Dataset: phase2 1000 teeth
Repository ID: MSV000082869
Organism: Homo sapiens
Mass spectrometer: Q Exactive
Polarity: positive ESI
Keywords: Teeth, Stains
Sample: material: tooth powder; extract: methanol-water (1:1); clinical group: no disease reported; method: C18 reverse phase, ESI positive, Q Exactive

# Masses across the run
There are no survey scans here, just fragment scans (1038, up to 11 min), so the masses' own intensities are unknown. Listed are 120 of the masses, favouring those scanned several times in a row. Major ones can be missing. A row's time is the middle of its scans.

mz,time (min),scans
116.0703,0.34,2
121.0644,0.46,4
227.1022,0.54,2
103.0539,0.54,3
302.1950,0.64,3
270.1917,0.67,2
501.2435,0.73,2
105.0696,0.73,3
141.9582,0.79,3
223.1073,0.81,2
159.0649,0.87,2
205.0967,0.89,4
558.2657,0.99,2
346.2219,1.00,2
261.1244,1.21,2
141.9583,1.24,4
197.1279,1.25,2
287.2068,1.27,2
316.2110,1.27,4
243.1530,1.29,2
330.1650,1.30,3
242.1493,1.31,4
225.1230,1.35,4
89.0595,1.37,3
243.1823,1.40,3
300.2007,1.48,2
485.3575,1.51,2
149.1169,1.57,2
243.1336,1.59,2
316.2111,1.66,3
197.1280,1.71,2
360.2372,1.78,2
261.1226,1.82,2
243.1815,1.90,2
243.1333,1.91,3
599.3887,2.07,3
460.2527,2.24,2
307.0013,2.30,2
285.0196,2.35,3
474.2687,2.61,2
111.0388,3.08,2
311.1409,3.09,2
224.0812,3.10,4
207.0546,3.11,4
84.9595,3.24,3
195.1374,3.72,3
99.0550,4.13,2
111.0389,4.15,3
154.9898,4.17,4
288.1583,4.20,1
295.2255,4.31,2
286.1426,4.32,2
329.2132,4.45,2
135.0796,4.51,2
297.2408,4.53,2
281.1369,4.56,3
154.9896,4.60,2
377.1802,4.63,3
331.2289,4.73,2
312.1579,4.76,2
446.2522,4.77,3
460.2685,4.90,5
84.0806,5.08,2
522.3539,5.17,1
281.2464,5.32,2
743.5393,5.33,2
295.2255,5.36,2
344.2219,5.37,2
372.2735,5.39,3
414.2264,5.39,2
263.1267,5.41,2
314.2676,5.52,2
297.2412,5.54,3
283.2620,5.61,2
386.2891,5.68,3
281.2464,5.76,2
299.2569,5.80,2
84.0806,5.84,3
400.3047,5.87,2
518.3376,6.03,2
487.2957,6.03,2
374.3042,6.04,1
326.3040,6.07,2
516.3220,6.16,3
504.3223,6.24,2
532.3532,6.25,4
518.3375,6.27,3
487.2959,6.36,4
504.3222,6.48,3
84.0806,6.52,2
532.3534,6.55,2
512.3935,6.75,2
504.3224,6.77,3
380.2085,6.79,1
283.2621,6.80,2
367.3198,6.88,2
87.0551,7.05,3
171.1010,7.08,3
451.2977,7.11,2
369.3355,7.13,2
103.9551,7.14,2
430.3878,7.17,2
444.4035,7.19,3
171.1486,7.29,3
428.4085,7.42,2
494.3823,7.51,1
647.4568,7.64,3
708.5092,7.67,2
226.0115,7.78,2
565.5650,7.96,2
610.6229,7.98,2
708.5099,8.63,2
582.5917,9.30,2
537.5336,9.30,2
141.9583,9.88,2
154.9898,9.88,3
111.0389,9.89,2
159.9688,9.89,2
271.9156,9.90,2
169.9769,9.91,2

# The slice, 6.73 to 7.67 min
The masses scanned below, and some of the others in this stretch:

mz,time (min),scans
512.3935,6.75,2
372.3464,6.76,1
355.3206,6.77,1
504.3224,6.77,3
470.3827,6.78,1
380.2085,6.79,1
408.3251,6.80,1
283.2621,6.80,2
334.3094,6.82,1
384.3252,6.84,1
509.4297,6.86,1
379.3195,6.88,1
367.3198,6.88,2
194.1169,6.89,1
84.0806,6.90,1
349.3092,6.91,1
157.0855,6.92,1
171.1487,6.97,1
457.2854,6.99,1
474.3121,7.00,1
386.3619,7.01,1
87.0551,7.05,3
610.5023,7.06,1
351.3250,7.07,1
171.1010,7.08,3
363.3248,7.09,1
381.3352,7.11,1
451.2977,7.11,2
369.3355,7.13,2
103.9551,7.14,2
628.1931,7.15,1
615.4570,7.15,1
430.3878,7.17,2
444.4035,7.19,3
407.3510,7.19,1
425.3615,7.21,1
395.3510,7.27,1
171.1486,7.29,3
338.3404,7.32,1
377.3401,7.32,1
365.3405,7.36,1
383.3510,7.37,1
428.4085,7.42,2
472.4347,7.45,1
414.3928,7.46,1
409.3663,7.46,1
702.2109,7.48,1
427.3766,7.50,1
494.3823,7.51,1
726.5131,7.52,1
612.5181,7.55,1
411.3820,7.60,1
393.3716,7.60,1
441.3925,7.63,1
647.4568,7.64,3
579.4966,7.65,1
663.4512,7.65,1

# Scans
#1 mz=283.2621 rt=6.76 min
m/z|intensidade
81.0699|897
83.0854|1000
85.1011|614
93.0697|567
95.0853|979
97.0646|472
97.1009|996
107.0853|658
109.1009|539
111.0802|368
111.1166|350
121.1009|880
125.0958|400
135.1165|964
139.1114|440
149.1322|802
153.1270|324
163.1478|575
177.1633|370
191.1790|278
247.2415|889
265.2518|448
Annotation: The ion is C18H35O2+.
Fragment ions: m/z 81.0699 C6H9+; m/z 83.0854 C6H11+; m/z 85.1011 C6H13+ (C12H22O2 lost); m/z 93.0697 C7H9+; m/z 95.0853 C7H11+ (C11H24O2 lost); m/z 97.0646 C6H9O+ (C12H26O lost); m/z 97.1009 C7H13+ (C11H22O2 lost); m/z 107.0853 C8H11+; m/z 109.1009 C8H13+ (C10H22O2 lost); m/z 111.0802 C7H11O+ (C11H24O lost); m/z 111.1166 C8H15+ (C10H20O2 lost); m/z 121.1009 C9H13+; m/z 125.0958 C8H13O+ (C10H22O lost); m/z 135.1165 C10H15+; m/z 139.1114 C9H15O+ (C9H20O lost); m/z 149.1322 C11H17+; m/z 153.1270 C10H17O+ (C8H18O lost); m/z 247.2415 C18H31+ (2 H2O lost); m/z 265.2518 C18H33O+ (H2O lost)

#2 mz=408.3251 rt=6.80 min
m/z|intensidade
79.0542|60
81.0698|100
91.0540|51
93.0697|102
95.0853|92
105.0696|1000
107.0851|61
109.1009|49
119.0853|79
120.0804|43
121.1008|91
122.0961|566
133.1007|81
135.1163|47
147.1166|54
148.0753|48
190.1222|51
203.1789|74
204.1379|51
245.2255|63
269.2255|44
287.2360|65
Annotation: FA 20:4 amide of phenethylamine, C28H41NO, [M+H]+ (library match). Belongs to N-acyl amide.
Fragment ions: m/z 79.0542 C6H7+; m/z 81.0698 C6H9+; m/z 91.0540 C7H7+; m/z 93.0697 C7H9+; m/z 95.0853 C7H11+; m/z 105.0696 C8H9+; m/z 107.0851 C8H11+; m/z 109.1009 C8H13+; m/z 119.0853 C9H11+; m/z 120.0804 C8H10N+; m/z 121.1008 C9H13+; m/z 122.0961 C8H12N+; m/z 133.1007 C10H13+; m/z 135.1163 C10H15+; m/z 147.1166 C11H15+; m/z 148.0753 C9H10NO+; m/z 190.1222 C12H16NO+; m/z 203.1789 C15H23+; m/z 204.1379 C13H18NO+; m/z 245.2255 C18H29+ (C10H13NO lost); m/z 269.2255 C20H29+ (C8H13NO lost); m/z 287.2360 C20H31O+ (C8H11N lost)

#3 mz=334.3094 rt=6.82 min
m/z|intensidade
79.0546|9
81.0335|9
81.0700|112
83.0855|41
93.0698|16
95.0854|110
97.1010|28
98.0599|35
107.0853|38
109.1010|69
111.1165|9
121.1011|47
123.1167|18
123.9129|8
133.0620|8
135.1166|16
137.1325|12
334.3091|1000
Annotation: The ion is C22H40NO+.
Fragment ions: m/z 79.0546 C6H7+; m/z 81.0335 C5H5O+; m/z 81.0700 C6H9+; m/z 83.0855 C6H11+; m/z 93.0698 C7H9+; m/z 95.0854 C7H11+; m/z 97.1010 C7H13+; m/z 98.0599 C5H8NO+; m/z 107.0853 C8H11+; m/z 109.1010 C8H13+; m/z 111.1165 C8H15+; m/z 121.1011 C9H13+; m/z 123.1167 C9H15+; m/z 135.1166 C10H15+ (C12H25NO lost); m/z 137.1325 C10H17+ (C12H23NO lost); m/z 334.3091 C22H40NO+ precursor

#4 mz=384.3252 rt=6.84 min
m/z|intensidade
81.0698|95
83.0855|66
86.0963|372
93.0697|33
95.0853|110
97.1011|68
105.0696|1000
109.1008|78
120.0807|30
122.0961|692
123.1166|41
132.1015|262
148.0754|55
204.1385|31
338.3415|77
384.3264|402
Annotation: Likely formula C26H41NO ([M+H]+, ion C26H42NO+). Likely class: Fatty Acyls.
Fragment ions: m/z 81.0698 C6H9+; m/z 83.0855 C6H11+; m/z 86.0963 C5H12N+; m/z 95.0853 C7H11+; m/z 97.1011 C7H13+; m/z 105.0696 C8H9+; m/z 109.1008 C8H13+; m/z 122.0961 C8H12N+; m/z 123.1166 C9H15+; m/z 148.0754 C9H10NO+; m/z 384.3264 C26H42NO+ precursor

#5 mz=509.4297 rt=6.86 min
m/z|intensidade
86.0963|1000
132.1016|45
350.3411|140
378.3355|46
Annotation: Likely formula C30H56N2O4 ([M+H]+, ion C30H57N2O4+). Likely class: Carboxylic acids and derivatives.
Fragment ions: m/z 86.0963 C5H12N+; m/z 132.1016 C6H14NO2+; m/z 350.3411 C23H44NO+ (C7H13NO3 lost); m/z 378.3355 C24H44NO2+ (C6H13NO2 lost)

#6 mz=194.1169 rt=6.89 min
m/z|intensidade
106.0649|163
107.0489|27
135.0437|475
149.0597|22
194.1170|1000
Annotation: Likely formula C11H15NO2 ([M+H]+, ion C11H16NO2+).
Possible structures for C11H15NO2 [M+H]+ (probability): 2-phenyl-2-(propylamino)acetic acid, CCCNC(C(=O)O)c1ccccc1: 46%; not listed: 54%
Fragment ions: m/z 106.0649 C7H8N+ (C4H8O2 lost); m/z 107.0489 C7H7O+ (C4H9NO lost); m/z 135.0437 C8H7O2+ (C3H9N lost); m/z 149.0597 C9H9O2+ (C2H7N lost); m/z 194.1170 C11H16NO2+ precursor

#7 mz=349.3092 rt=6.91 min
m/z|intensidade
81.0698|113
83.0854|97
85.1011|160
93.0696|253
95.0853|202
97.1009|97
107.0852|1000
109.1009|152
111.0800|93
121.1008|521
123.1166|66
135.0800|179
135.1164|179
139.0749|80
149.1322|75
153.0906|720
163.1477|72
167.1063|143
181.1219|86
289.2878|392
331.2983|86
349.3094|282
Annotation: The ion is C23H41O2+.
Fragment ions: m/z 81.0698 C6H9+; m/z 83.0854 C6H11+; m/z 85.1011 C6H13+; m/z 93.0696 C7H9+; m/z 95.0853 C7H11+; m/z 97.1009 C7H13+; m/z 107.0852 C8H11+; m/z 109.1009 C8H13+; m/z 111.0800 C7H11O+; m/z 121.1008 C9H13+; m/z 123.1166 C9H15+; m/z 135.0800 C9H11O+; m/z 135.1164 C10H15+; m/z 139.0749 C8H11O2+; m/z 149.1322 C11H17+; m/z 153.0906 C9H13O2+ (C14H28 lost); m/z 163.1477 C12H19+ (C11H22O2 lost); m/z 167.1063 C10H15O2+ (C13H26 lost); m/z 181.1219 C11H17O2+ (C12H24 lost); m/z 289.2878 C21H37+ (C2H4O2 lost); m/z 331.2983 C23H39O+ (H2O lost); m/z 349.3094 C23H41O2+ precursor

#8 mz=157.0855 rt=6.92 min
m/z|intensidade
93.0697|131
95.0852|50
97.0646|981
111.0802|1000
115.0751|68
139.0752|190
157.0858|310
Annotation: The ion is C8H13O3+. Likely class: Lactones.
Fragment ions: m/z 93.0697 C7H9+ (CH2O2 + H2O lost); m/z 95.0852 C7H11+ (CH2O3 lost); m/z 97.0646 C6H9O+ (C2H4O2 lost); m/z 111.0802 C7H11O+ (CH2O2 lost); m/z 115.0751 C6H11O2+ (C2H2O lost); m/z 139.0752 C8H11O2+ (H2O lost); m/z 157.0858 C8H13O3+ precursor

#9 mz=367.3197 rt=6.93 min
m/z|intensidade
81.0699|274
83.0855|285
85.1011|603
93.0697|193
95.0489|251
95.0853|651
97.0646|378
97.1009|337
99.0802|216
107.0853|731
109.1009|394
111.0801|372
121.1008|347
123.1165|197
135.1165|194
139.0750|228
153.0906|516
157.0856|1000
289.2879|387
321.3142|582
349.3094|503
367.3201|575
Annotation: The ion is C23H43O3+.
Fragment ions: m/z 81.0699 C6H9+; m/z 83.0855 C6H11+; m/z 85.1011 C6H13+; m/z 93.0697 C7H9+; m/z 95.0489 C6H7O+; m/z 95.0853 C7H11+; m/z 97.0646 C6H9O+; m/z 97.1009 C7H13+; m/z 99.0802 C6H11O+; m/z 107.0853 C8H11+; m/z 109.1009 C8H13+; m/z 111.0801 C7H11O+; m/z 121.1008 C9H13+; m/z 123.1165 C9H15+; m/z 135.1165 C10H15+; m/z 139.0750 C8H11O2+; m/z 153.0906 C9H13O2+; m/z 157.0856 C8H13O3+; m/z 289.2879 C21H37+ (C2H6O3 lost); m/z 321.3142 C22H41O+ (CH2O2 lost); m/z 349.3094 C23H41O2+ (H2O lost); m/z 367.3201 C23H43O3+ precursor

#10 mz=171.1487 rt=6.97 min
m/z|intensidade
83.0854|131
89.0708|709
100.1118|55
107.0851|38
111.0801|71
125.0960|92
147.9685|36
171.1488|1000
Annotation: Likely formula C9H18N2O ([M+H]+, ion C9H19N2O+).
Possible structures for C9H18N2O [M+H]+ (probability): 1-Cyclohexyl-3-ethylurea, CCNC(=O)NC1CCCCC1: 23%; 2-amino-N-cyclohexylpropanamide, CC(N)C(=O)NC1CCCCC1: 7%; not listed: 70%
Fragment ions: m/z 83.0854 C6H11+ (C3H8N2O lost); m/z 89.0708 C3H9N2O+ (C6H10 lost); m/z 100.1118 C6H14N+ (C3H5NO lost); m/z 107.0851 C8H11+; m/z 111.0801 C7H11O+ (C2H8N2 lost); m/z 125.0960 C8H13O+ (CH6N2 lost); m/z 171.1488 C9H19N2O+ precursor

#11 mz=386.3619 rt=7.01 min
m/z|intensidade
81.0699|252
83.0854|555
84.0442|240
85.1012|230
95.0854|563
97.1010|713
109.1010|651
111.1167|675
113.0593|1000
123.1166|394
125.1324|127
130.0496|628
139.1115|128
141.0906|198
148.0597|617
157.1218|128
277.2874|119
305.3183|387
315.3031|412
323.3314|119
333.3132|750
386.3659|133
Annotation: The ion is C23H48NO3+.
Fragment ions: m/z 81.0699 C6H9+; m/z 83.0854 C6H11+; m/z 85.1012 C6H13+; m/z 95.0854 C7H11+; m/z 97.1010 C7H13+; m/z 109.1010 C8H13+; m/z 111.1167 C8H15+; m/z 113.0593 C6H9O2+; m/z 123.1166 C9H15+; m/z 125.1324 C9H17+; m/z 139.1115 C9H15O+; m/z 141.0906 C8H13O2+; m/z 157.1218 C9H17O2+; m/z 277.2874 C20H37+; m/z 305.3183 C22H41+; m/z 315.3031 C23H39+; m/z 323.3314 C22H43O+ (CH5NO2 lost); m/z 333.3132 C23H41O+ (2 H2O + NH3 lost); m/z 386.3659 C23H48NO3+ precursor

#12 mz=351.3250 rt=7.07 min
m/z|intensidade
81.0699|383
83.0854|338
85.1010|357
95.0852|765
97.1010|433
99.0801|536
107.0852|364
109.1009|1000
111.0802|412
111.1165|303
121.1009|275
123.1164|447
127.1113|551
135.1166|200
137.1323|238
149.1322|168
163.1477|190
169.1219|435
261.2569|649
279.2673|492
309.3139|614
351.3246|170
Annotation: The ion is C23H43O2+.
Fragment ions: m/z 81.0699 C6H9+; m/z 83.0854 C6H11+; m/z 85.1010 C6H13+; m/z 95.0852 C7H11+; m/z 97.1010 C7H13+; m/z 99.0801 C6H11O+; m/z 107.0852 C8H11+; m/z 109.1009 C8H13+; m/z 111.0802 C7H11O+; m/z 111.1165 C8H15+; m/z 121.1009 C9H13+; m/z 123.1164 C9H15+; m/z 127.1113 C8H15O+; m/z 135.1166 C10H15+; m/z 137.1323 C10H17+; m/z 149.1322 C11H17+; m/z 163.1477 C12H19+ (C11H24O2 lost); m/z 169.1219 C10H17O2+ (C13H26 lost); m/z 261.2569 C19H33+ (C4H10O2 lost); m/z 279.2673 C19H35O+ (C4H8O lost); m/z 309.3139 C21H41O+ (C2H2O lost); m/z 351.3246 C23H43O2+ precursor

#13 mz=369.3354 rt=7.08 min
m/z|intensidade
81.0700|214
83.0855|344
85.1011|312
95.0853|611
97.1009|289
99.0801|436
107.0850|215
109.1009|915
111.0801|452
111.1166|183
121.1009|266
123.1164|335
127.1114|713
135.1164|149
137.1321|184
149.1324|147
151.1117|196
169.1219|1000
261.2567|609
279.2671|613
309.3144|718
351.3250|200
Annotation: Best ion formula, uncertain: C23H45O3+.
Fragment ions: m/z 81.0700 C6H9+; m/z 83.0855 C6H11+; m/z 85.1011 C6H13+; m/z 95.0853 C7H11+; m/z 97.1009 C7H13+; m/z 99.0801 C6H11O+; m/z 107.0850 C8H11+; m/z 109.1009 C8H13+; m/z 111.0801 C7H11O+; m/z 111.1166 C8H15+; m/z 121.1009 C9H13+; m/z 123.1164 C9H15+; m/z 127.1114 C8H15O+; m/z 135.1164 C10H15+; m/z 137.1321 C10H17+; m/z 149.1324 C11H17+; m/z 151.1117 C10H15O+; m/z 169.1219 C10H17O2+; m/z 279.2671 C19H35O+ (C4H10O2 lost); m/z 309.3144 C21H41O+ (C2H4O2 lost); m/z 351.3250 C23H43O2+ (H2O lost)

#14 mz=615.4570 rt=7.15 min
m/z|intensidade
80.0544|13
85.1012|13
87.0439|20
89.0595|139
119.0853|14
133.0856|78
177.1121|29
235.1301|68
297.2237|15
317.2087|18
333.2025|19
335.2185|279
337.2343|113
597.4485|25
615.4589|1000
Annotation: Likely formula C36H64O6 ([M+Na]+, ion C36H64NaO6+). Likely class: Fatty Acyls.
Fragment ions: m/z 85.1012 C6H13+; m/z 87.0439 C4H7O2+; m/z 119.0853 C9H11+; m/z 235.1301 C12H20NaO3+; m/z 317.2087 C18H30NaO3+; m/z 333.2025 C18H30NaO4+; m/z 335.2185 C18H32NaO4+; m/z 337.2343 C18H34NaO4+; m/z 597.4485 C36H62NaO5+ (H2O lost); m/z 615.4589 C36H64NaO6+ precursor

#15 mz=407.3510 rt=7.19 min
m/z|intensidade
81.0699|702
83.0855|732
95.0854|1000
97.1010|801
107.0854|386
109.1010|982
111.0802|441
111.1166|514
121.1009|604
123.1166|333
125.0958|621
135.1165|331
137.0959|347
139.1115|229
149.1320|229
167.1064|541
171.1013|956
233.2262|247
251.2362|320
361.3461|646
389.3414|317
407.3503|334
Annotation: The ion is C26H47O3+.
Fragment ions: m/z 81.0699 C6H9+; m/z 83.0855 C6H11+; m/z 95.0854 C7H11+; m/z 97.1010 C7H13+; m/z 107.0854 C8H11+; m/z 109.1010 C8H13+; m/z 111.0802 C7H11O+; m/z 111.1166 C8H15+; m/z 121.1009 C9H13+; m/z 123.1166 C9H15+; m/z 125.0958 C8H13O+; m/z 135.1165 C10H15+; m/z 137.0959 C9H13O+; m/z 139.1115 C9H15O+; m/z 149.1320 C11H17+; m/z 167.1064 C10H15O2+; m/z 171.1013 C9H15O3+; m/z 233.2262 C17H29+ (C9H18O3 lost); m/z 251.2362 C17H31O+ (C9H16O2 lost); m/z 361.3461 C25H45O+ (CH2O2 lost); m/z 389.3414 C26H45O2+ (H2O lost); m/z 407.3503 C26H47O3+ precursor

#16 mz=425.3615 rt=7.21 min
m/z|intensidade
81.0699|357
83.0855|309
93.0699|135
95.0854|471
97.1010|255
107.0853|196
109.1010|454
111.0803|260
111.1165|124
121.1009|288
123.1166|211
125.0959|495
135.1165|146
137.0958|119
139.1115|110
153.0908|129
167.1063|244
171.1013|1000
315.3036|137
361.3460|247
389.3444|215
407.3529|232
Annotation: The ion is C26H49O4+.
Fragment ions: m/z 81.0699 C6H9+; m/z 83.0855 C6H11+; m/z 93.0699 C7H9+; m/z 95.0854 C7H11+; m/z 97.1010 C7H13+; m/z 107.0853 C8H11+; m/z 109.1010 C8H13+; m/z 111.0803 C7H11O+; m/z 111.1165 C8H15+; m/z 121.1009 C9H13+; m/z 123.1166 C9H15+; m/z 125.0959 C8H13O+; m/z 135.1165 C10H15+; m/z 137.0958 C9H13O+; m/z 139.1115 C9H15O+; m/z 153.0908 C9H13O2+; m/z 167.1063 C10H15O2+; m/z 171.1013 C9H15O3+; m/z 315.3036 C23H39+; m/z 361.3460 C25H45O+ (CH2O2 + H2O lost); m/z 407.3529 C26H47O3+ (H2O lost)

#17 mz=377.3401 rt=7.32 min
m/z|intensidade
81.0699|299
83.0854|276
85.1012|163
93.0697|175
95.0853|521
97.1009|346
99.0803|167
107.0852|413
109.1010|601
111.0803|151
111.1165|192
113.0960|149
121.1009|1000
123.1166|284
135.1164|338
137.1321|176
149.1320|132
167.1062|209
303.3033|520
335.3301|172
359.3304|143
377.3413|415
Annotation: The ion is C25H45O2+.
Fragment ions: m/z 81.0699 C6H9+; m/z 83.0854 C6H11+; m/z 85.1012 C6H13+; m/z 93.0697 C7H9+; m/z 95.0853 C7H11+; m/z 97.1009 C7H13+; m/z 99.0803 C6H11O+; m/z 107.0852 C8H11+; m/z 109.1010 C8H13+; m/z 111.0803 C7H11O+; m/z 111.1165 C8H15+; m/z 113.0960 C7H13O+; m/z 121.1009 C9H13+; m/z 123.1166 C9H15+; m/z 135.1164 C10H15+; m/z 137.1321 C10H17+; m/z 149.1320 C11H17+; m/z 167.1062 C10H15O2+; m/z 303.3033 C22H39+ (C3H6O2 lost); m/z 335.3301 C23H43O+ (C2H2O lost); m/z 359.3304 C25H43O+ (H2O lost); m/z 377.3413 C25H45O2+ precursor

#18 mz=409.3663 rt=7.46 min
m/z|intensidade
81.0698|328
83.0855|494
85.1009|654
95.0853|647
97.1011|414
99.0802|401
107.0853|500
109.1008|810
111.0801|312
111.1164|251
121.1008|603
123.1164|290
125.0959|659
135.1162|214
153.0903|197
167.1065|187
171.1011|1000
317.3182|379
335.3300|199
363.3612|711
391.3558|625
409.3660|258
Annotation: The ion is C26H49O3+.
Fragment ions: m/z 81.0698 C6H9+; m/z 83.0855 C6H11+; m/z 85.1009 C6H13+; m/z 95.0853 C7H11+; m/z 97.1011 C7H13+; m/z 99.0802 C6H11O+; m/z 107.0853 C8H11+; m/z 109.1008 C8H13+; m/z 111.0801 C7H11O+; m/z 111.1164 C8H15+; m/z 121.1008 C9H13+; m/z 123.1164 C9H15+; m/z 125.0959 C8H13O+; m/z 135.1162 C10H15+; m/z 153.0903 C9H13O2+; m/z 167.1065 C10H15O2+; m/z 171.1011 C9H15O3+; m/z 317.3182 C23H41+ (C3H8O3 lost); m/z 335.3300 C23H43O+ (C3H6O2 lost); m/z 363.3612 C25H47O+ (CH2O2 lost); m/z 391.3558 C26H47O2+ (H2O lost); m/z 409.3660 C26H49O3+ precursor

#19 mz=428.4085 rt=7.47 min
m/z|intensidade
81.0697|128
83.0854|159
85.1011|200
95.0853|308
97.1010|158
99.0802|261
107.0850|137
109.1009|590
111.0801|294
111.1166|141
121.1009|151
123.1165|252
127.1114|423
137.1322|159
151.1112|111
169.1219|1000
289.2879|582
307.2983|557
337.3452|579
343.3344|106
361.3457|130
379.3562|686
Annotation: Likely formula C26H50O3 ([M+NH4]+, ion C26H54NO3+).
Fragment ions: m/z 81.0697 C6H9+; m/z 83.0854 C6H11+; m/z 85.1011 C6H13+; m/z 95.0853 C7H11+; m/z 97.1010 C7H13+; m/z 99.0802 C6H11O+; m/z 107.0850 C8H11+; m/z 109.1009 C8H13+; m/z 111.0801 C7H11O+; m/z 111.1166 C8H15+; m/z 121.1009 C9H13+; m/z 123.1165 C9H15+; m/z 127.1114 C8H15O+; m/z 137.1322 C10H17+; m/z 151.1112 C10H15O+; m/z 169.1219 C10H17O2+; m/z 337.3452 C23H45O+ (C3H9NO2 lost); m/z 343.3344 C25H43+; m/z 361.3457 C25H45O+; m/z 379.3562 C25H47O2+

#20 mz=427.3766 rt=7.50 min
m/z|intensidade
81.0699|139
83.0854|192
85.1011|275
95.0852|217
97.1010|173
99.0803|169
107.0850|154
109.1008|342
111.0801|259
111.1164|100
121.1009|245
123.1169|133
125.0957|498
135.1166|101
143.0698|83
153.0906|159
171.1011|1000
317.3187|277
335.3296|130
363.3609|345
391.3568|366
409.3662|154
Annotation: Likely formula C26H50O4 ([M+H]+, ion C26H51O4+).
Fragment ions: m/z 81.0699 C6H9+; m/z 83.0854 C6H11+; m/z 85.1011 C6H13+; m/z 95.0852 C7H11+; m/z 97.1010 C7H13+; m/z 99.0803 C6H11O+; m/z 107.0850 C8H11+; m/z 109.1008 C8H13+; m/z 111.0801 C7H11O+; m/z 111.1164 C8H15+; m/z 121.1009 C9H13+; m/z 123.1169 C9H15+; m/z 125.0957 C8H13O+; m/z 135.1166 C10H15+; m/z 143.0698 C7H11O3+; m/z 153.0906 C9H13O2+; m/z 171.1011 C9H15O3+; m/z 317.3187 C23H41+; m/z 335.3296 C23H43O+ (C3H8O3 lost); m/z 363.3609 C25H47O+ (CH2O2 + H2O lost); m/z 391.3568 C26H47O2+ (2 H2O lost); m/z 409.3662 C26H49O3+ (H2O lost)

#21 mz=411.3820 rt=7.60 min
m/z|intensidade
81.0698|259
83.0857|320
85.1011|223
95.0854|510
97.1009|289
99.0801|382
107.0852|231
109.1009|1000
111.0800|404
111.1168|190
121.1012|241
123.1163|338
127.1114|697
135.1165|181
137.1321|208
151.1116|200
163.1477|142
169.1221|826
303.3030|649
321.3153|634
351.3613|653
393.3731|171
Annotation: The ion is C26H51O3+.
Fragment ions: m/z 81.0698 C6H9+; m/z 83.0857 C6H11+; m/z 85.1011 C6H13+; m/z 95.0854 C7H11+; m/z 97.1009 C7H13+; m/z 99.0801 C6H11O+; m/z 107.0852 C8H11+; m/z 109.1009 C8H13+; m/z 111.0800 C7H11O+; m/z 111.1168 C8H15+; m/z 121.1012 C9H13+; m/z 123.1163 C9H15+; m/z 127.1114 C8H15O+; m/z 135.1165 C10H15+; m/z 137.1321 C10H17+; m/z 151.1116 C10H15O+; m/z 163.1477 C12H19+; m/z 169.1221 C10H17O2+; m/z 321.3153 C22H41O+ (C4H10O2 lost); m/z 351.3613 C24H47O+ (C2H4O2 lost); m/z 393.3731 C26H49O2+ (H2O lost)

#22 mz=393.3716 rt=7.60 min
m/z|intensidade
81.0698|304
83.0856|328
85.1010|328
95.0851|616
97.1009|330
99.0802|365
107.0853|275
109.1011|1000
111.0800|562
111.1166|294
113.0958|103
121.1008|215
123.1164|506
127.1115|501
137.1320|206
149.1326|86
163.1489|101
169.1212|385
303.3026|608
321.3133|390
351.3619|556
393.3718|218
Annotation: The ion is C26H49O2+.
Fragment ions: m/z 81.0698 C6H9+; m/z 83.0856 C6H11+; m/z 85.1010 C6H13+; m/z 95.0851 C7H11+; m/z 97.1009 C7H13+; m/z 99.0802 C6H11O+; m/z 107.0853 C8H11+; m/z 109.1011 C8H13+; m/z 111.0800 C7H11O+; m/z 111.1166 C8H15+; m/z 113.0958 C7H13O+; m/z 121.1008 C9H13+; m/z 123.1164 C9H15+; m/z 127.1115 C8H15O+; m/z 137.1320 C10H17+; m/z 149.1326 C11H17+; m/z 169.1212 C10H17O2+; m/z 303.3026 C22H39+ (C4H10O2 lost); m/z 321.3133 C22H41O+ (C4H8O lost); m/z 351.3619 C24H47O+ (C2H2O lost); m/z 393.3718 C26H49O2+ precursor

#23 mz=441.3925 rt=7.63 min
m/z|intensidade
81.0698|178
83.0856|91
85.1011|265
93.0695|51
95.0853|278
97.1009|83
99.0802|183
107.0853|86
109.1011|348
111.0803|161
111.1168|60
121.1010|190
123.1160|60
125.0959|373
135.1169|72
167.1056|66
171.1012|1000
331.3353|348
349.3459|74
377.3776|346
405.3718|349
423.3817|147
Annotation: Likely formula C27H52O4 ([M+H]+, ion C27H53O4+).
Fragment ions: m/z 81.0698 C6H9+; m/z 83.0856 C6H11+; m/z 85.1011 C6H13+; m/z 93.0695 C7H9+; m/z 95.0853 C7H11+; m/z 97.1009 C7H13+; m/z 99.0802 C6H11O+; m/z 107.0853 C8H11+; m/z 109.1011 C8H13+; m/z 111.0803 C7H11O+; m/z 111.1168 C8H15+; m/z 121.1010 C9H13+; m/z 123.1160 C9H15+; m/z 125.0959 C8H13O+; m/z 135.1169 C10H15+; m/z 167.1056 C10H15O2+; m/z 171.1012 C9H15O3+; m/z 331.3353 C24H43+; m/z 349.3459 C24H45O+ (C3H8O3 lost); m/z 377.3776 C26H49O+ (CH2O2 + H2O lost); m/z 405.3718 C27H49O2+ (2 H2O lost); m/z 423.3817 C27H51O3+ (H2O lost)

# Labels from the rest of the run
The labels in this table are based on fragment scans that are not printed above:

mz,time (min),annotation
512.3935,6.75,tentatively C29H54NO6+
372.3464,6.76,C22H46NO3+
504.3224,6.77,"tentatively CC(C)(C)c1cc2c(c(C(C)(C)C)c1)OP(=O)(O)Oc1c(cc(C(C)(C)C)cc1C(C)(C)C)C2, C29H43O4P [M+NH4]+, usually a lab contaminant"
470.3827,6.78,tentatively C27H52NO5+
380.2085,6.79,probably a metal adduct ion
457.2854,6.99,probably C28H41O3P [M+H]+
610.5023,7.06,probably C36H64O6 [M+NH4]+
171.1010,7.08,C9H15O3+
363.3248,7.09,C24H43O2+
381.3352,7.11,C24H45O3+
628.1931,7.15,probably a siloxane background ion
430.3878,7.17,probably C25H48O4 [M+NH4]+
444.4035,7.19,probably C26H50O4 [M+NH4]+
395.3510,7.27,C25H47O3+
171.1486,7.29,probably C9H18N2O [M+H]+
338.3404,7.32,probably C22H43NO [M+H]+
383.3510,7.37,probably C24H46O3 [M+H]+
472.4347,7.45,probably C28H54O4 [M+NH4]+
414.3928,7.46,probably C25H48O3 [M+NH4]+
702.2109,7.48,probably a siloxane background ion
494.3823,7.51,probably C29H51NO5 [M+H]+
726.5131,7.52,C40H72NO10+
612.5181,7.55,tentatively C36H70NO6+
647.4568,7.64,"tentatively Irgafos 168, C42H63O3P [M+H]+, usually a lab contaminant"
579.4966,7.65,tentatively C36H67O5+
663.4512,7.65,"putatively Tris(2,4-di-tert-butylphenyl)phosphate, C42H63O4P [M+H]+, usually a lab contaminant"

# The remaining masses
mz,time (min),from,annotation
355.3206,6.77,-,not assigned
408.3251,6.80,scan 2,"putatively FA 20:4 amide of phenethylamine, C28H41NO [M+H]+"
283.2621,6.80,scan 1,C18H35O2+
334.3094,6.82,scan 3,C22H40NO+
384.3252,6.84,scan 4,probably C26H41NO [M+H]+
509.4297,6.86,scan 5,probably C30H56N2O4 [M+H]+
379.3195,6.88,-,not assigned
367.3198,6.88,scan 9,C23H43O3+
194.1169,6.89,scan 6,probably C11H15NO2 [M+H]+
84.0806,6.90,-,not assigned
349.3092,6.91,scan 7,C23H41O2+
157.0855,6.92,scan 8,C8H13O3+
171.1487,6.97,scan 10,probably C9H18N2O [M+H]+
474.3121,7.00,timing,probably [M+NH4]+ of the molecule that gives 457.2854 (C28H41O3P)
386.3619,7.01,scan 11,C23H48NO3+
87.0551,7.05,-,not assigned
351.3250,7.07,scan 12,C23H43O2+
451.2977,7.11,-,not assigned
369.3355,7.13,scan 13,tentatively C23H45O3+
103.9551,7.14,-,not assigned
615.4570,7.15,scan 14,probably C36H64O6 [M+Na]+
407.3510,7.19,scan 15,C26H47O3+
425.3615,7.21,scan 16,C26H49O4+
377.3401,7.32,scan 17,C25H45O2+
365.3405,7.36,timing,probably [M+H-H2O]+ of the molecule that gives 383.3510 (C24H46O3)
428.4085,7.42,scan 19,probably C26H50O3 [M+NH4]+
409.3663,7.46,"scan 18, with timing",probably [M+H-H2O]+ of the molecule that gives 427.3766 (C26H50O4)
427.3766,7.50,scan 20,probably C26H50O4 [M+H]+
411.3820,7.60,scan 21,C26H51O3+
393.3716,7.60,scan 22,C26H49O2+
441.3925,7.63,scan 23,probably C27H52O4 [M+H]+

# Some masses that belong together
- At 6.99 min, 2 masses probably come from one molecule, C28H41O3P: 457.2854 [M+H]+ and 474.3121 [M+NH4]+.
- At 7.37 min, 2 masses probably come from one molecule, C24H46O3: 383.3510 [M+H]+ and 365.3405 [M+H-H2O]+.
- At 7.50 min, 2 masses probably come from one molecule, C26H50O4: 427.3766 [M+H]+ and 409.3663 [M+H-H2O]+.